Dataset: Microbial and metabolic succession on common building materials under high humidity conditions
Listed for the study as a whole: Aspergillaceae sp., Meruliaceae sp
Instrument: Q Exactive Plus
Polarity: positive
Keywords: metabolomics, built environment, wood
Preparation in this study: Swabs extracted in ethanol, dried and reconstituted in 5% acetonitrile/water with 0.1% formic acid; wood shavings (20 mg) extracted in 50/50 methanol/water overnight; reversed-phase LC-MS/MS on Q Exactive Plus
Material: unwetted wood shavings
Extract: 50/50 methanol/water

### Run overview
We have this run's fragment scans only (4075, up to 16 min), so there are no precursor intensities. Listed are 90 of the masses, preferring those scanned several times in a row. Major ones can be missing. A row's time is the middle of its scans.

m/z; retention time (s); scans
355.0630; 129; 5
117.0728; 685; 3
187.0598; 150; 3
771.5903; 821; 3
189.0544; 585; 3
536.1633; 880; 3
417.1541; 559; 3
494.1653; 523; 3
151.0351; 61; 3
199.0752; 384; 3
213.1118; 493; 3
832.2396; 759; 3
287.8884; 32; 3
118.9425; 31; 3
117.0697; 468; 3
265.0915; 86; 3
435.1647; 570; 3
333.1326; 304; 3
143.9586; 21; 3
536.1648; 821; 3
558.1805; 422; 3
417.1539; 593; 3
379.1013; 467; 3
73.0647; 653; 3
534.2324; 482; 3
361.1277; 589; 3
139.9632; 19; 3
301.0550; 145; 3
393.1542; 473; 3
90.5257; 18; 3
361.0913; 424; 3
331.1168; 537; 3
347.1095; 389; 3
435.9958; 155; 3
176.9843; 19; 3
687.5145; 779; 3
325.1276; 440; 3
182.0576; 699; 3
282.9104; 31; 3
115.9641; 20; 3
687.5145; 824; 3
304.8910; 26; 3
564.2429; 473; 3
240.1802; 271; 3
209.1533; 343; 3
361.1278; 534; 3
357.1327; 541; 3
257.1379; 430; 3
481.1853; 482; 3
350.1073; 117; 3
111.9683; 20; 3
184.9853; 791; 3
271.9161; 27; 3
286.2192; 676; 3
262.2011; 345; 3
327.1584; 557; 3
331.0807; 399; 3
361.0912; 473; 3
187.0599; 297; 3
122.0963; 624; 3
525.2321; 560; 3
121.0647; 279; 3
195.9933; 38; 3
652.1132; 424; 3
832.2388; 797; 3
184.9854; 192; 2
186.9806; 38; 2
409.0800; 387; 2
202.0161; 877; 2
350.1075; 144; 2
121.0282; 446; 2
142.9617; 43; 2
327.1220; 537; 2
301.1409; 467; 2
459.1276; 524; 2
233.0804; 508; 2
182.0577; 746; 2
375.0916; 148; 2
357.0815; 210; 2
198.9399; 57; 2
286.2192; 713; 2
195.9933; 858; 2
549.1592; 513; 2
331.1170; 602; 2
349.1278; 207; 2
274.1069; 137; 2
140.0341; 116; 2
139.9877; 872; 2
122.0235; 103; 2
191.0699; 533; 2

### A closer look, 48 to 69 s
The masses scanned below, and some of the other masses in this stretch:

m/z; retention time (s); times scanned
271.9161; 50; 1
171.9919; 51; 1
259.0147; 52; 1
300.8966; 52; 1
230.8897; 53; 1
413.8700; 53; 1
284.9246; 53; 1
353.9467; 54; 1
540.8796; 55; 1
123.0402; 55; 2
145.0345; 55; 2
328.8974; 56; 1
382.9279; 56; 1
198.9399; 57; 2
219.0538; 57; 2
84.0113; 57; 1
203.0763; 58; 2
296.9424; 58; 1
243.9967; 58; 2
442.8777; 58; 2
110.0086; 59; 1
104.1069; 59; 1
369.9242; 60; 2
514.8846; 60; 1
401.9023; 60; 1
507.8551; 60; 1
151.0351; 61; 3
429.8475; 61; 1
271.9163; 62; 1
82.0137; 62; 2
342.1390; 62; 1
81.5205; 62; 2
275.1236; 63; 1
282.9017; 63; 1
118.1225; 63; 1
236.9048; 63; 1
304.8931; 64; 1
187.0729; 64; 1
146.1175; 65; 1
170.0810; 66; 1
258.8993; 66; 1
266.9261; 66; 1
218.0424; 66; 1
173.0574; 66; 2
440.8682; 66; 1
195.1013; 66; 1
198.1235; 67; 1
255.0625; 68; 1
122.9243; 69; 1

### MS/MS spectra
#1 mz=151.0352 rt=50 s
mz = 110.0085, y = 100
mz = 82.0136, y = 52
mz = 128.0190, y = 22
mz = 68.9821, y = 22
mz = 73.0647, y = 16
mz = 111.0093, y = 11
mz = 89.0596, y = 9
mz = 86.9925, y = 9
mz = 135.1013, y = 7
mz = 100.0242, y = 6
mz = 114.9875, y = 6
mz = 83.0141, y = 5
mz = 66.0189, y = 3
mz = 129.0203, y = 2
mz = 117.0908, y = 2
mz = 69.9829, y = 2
Formula: undetermined. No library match.

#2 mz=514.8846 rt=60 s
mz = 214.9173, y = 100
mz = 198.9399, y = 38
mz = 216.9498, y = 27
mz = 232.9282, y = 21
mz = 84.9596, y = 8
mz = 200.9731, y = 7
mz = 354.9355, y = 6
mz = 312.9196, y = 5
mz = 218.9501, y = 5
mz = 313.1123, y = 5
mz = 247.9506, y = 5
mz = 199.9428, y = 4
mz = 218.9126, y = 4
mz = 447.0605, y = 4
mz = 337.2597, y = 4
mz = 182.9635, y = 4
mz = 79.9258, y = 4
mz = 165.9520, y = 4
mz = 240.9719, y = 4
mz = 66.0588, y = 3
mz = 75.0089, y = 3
Reads as inorganic or metal-containing ion. (p = 0.65)

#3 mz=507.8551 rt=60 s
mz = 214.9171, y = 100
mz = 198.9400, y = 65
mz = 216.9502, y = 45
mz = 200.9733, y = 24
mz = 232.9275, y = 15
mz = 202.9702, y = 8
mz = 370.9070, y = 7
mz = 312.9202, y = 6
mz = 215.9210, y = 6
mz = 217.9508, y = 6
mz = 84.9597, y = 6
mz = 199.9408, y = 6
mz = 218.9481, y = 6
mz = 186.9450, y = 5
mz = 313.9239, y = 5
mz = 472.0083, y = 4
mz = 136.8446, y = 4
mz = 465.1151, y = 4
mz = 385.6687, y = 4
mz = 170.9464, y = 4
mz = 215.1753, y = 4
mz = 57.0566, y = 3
Reads as inorganic or metal-containing ion. (p = 0.65)

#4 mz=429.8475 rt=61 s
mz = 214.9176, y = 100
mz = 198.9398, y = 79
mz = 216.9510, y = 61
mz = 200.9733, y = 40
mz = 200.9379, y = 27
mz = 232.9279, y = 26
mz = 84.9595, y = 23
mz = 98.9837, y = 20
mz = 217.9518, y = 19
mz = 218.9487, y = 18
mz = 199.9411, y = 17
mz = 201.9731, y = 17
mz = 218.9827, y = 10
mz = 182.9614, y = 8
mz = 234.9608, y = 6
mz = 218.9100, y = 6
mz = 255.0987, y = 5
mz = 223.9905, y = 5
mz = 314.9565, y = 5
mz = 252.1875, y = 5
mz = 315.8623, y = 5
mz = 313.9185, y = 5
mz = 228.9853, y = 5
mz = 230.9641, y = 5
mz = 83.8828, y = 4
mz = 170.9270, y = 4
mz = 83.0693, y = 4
Reads as inorganic or metal-containing ion. (p = 0.80)

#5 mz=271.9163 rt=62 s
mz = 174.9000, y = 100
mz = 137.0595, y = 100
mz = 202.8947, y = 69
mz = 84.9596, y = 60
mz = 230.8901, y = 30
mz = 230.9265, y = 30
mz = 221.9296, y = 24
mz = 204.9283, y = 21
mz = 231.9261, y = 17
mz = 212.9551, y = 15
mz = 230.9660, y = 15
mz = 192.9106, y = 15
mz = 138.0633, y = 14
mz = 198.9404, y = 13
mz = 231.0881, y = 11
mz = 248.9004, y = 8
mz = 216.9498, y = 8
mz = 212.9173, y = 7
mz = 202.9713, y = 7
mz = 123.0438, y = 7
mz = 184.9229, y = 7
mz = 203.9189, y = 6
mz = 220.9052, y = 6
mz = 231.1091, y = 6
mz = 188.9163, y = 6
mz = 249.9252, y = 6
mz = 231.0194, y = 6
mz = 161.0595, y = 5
Reads as inorganic or metal-containing ion. (p = 0.80)

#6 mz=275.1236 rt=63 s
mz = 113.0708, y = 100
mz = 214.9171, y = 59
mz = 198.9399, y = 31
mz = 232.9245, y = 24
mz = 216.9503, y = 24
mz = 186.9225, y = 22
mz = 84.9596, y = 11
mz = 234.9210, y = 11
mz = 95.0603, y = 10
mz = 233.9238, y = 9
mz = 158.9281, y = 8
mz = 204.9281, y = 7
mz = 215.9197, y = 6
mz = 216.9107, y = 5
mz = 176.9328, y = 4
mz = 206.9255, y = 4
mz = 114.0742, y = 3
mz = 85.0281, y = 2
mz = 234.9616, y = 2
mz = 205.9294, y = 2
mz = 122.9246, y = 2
Likely formula C11H18N2O6 ([M+H]+, ion C11H19N2O6+). Much of the strong signal is not assigned to this ion.

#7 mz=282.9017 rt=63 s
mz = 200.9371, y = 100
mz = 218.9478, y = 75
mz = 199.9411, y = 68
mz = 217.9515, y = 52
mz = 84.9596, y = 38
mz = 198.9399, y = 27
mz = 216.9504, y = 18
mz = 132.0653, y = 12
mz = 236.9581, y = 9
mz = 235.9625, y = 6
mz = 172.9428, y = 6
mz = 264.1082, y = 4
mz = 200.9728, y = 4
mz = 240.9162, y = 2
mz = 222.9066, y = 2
Reads as inorganic or metal-containing ion. (p = 0.80)

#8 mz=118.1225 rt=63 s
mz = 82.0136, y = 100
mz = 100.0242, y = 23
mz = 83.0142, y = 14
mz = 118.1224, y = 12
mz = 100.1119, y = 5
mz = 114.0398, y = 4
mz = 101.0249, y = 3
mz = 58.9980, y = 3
Composition C6H16NO+; not identified further. Much of the strong signal is not assigned to this ion.

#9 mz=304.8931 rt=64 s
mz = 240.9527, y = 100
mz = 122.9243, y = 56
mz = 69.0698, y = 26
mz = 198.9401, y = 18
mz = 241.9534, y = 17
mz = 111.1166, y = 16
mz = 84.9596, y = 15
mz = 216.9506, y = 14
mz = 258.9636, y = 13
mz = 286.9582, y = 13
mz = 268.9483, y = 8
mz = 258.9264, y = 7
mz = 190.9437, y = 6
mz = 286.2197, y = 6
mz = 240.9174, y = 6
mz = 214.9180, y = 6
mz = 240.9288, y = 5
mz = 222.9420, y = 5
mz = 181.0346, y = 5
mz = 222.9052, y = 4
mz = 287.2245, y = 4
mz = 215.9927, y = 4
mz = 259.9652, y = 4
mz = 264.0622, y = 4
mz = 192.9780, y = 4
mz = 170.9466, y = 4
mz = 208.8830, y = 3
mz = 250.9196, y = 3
Reads as inorganic or metal-containing ion. (p = 0.80)

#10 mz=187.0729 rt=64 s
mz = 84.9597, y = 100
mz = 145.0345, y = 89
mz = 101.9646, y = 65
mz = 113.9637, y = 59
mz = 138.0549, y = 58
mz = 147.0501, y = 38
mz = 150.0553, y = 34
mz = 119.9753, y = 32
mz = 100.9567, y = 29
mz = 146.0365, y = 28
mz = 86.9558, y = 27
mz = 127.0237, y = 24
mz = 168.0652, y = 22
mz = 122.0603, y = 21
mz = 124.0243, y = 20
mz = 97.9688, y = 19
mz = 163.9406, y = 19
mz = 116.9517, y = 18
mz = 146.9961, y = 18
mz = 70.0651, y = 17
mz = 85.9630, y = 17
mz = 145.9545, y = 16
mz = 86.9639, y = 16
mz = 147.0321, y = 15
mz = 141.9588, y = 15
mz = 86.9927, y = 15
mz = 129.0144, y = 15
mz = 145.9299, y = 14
Small ions: 138.0549 C7H8NO2+, 122.0603 C7H8NO+, 70.0651 C4H8N+. Formula: undetermined. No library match.

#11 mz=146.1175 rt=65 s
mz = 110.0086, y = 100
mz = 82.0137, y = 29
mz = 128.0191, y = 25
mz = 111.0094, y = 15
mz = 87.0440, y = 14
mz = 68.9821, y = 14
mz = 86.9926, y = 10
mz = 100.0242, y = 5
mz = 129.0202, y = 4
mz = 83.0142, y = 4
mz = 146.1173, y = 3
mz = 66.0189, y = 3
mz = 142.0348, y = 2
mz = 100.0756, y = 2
Tentative composition C7H16NO2+. Much of the strong signal is not assigned to this ion.

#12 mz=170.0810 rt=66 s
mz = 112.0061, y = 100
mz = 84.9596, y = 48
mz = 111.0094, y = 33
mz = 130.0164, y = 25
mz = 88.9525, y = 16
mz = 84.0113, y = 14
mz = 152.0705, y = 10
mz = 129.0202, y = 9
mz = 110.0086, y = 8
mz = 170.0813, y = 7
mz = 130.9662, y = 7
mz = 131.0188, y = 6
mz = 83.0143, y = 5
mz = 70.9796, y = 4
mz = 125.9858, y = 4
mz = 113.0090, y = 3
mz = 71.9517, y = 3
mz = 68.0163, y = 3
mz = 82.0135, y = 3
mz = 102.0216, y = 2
Composition C8H12NO3+; not identified further. This ion alone may not settle the call. Much of the strong signal is not assigned to this ion.

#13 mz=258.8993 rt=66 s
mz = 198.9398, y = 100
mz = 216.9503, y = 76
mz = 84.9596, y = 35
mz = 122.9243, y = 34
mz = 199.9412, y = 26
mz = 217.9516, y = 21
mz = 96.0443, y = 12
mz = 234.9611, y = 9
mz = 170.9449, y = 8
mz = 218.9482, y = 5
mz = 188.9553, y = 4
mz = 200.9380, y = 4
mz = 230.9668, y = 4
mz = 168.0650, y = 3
Reads as inorganic or metal-containing ion. (p = 0.80)

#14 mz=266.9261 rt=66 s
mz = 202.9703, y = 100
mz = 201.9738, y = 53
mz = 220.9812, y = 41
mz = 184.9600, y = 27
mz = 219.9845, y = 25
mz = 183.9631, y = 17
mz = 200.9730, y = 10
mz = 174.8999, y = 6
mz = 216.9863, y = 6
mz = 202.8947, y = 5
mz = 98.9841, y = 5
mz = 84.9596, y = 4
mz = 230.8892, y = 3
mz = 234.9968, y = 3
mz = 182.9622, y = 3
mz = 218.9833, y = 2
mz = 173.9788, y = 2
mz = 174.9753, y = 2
Reads as inorganic or metal-containing ion. (p = 0.80)

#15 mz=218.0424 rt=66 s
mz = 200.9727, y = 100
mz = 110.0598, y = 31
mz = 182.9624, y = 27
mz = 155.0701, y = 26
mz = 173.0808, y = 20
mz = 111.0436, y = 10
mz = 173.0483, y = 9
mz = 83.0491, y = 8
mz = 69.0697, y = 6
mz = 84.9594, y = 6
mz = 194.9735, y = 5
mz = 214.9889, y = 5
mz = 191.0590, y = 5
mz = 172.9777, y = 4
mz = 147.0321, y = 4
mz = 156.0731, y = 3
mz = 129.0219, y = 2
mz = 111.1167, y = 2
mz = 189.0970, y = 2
Composition C6H13KNO5+; not identified further. This ion alone may not settle the call. Much of the strong signal is not assigned to this ion.

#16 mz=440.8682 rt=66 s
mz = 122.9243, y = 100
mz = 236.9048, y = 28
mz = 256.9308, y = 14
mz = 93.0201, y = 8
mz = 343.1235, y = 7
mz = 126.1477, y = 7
Reads as inorganic or metal-containing ion. (p = 0.65)

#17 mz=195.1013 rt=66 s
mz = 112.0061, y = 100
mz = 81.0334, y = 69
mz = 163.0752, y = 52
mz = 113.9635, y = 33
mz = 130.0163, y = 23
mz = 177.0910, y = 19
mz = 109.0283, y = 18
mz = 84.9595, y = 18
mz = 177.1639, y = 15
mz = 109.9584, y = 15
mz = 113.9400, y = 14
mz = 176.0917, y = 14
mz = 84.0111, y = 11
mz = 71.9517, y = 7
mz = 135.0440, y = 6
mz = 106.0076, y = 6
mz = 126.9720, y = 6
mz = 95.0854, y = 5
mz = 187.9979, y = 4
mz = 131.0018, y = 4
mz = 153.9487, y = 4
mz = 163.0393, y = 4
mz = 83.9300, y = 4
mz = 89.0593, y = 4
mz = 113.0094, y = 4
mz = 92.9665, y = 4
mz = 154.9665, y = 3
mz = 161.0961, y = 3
Likely formula C11H14O3 ([M+H]+, ion C11H15O3+). Much of the strong signal is not assigned to this ion.

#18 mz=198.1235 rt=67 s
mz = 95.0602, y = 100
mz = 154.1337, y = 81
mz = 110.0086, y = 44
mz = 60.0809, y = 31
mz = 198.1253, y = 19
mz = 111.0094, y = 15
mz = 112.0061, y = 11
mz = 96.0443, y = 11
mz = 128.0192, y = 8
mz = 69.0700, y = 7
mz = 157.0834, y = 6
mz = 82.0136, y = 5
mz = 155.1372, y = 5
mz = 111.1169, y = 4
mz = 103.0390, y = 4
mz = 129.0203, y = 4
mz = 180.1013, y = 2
Tentatively Hercynine, C[N+](C)(C)C(Cc1cnc[nH]1)C(=O)[O-] (C9H15N3O2, [M+H]+). This scan alone may not settle the call. (p = 0.65).
Structure candidates for C9H15N3O2 [M+H]+, most likely first:
  Hercynine, C[N+](C)(C)C(Cc1cnc[nH]1)C(=O)[O-], p=65%
  other, p=35%
Fragment ions:
  60.0809 C3H10N+
  69.0700 C5H9+
  95.0602 C5H7N2+
  96.0443 C5H6NO+
  111.1169 C8H15+
  154.1337 C8H16N3+
  198.1253 C9H16N3O2+ (precursor)

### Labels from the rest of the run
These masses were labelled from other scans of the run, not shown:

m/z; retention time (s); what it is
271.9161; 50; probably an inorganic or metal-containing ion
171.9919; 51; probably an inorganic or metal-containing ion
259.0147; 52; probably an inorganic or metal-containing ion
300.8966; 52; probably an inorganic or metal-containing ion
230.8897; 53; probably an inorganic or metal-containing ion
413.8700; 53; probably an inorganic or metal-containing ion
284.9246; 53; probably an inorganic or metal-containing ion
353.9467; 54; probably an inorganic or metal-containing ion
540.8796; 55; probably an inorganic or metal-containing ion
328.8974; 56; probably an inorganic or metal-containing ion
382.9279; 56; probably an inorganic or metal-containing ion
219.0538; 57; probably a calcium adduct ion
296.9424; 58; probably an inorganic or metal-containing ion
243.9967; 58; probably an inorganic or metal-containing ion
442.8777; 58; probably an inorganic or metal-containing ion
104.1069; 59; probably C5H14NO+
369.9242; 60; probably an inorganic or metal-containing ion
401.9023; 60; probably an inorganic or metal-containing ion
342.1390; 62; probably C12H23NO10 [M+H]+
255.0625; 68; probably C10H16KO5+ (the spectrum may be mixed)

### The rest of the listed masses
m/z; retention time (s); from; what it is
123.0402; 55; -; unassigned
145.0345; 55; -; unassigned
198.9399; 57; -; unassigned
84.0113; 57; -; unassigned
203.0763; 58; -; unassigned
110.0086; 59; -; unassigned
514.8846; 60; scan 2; probably an inorganic or metal-containing ion
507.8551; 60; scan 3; probably an inorganic or metal-containing ion
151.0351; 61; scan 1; unassigned
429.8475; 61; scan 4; probably an inorganic or metal-containing ion
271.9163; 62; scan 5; probably an inorganic or metal-containing ion
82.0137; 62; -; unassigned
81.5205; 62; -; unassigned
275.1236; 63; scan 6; probably C11H18N2O6 [M+H]+ (the spectrum may be mixed)
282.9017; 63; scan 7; probably an inorganic or metal-containing ion
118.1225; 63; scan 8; probably C6H16NO+ (the spectrum may be mixed)
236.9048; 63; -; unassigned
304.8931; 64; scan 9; probably an inorganic or metal-containing ion
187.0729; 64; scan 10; unassigned
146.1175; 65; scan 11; tentatively C7H16NO2+ (the spectrum may be mixed)
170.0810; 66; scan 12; probably C8H12NO3+ (the spectrum may be mixed)
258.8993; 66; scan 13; probably an inorganic or metal-containing ion
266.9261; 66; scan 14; probably an inorganic or metal-containing ion
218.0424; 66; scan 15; probably C6H13KNO5+ (the spectrum may be mixed)
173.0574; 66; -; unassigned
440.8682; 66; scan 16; probably an inorganic or metal-containing ion
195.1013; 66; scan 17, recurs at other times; probably C11H14O3 [M+H]+ (the spectrum may be mixed) (perhaps background, or a peak's tail)
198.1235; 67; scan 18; tentatively Hercynine, C9H15N3O2 [M+H]+
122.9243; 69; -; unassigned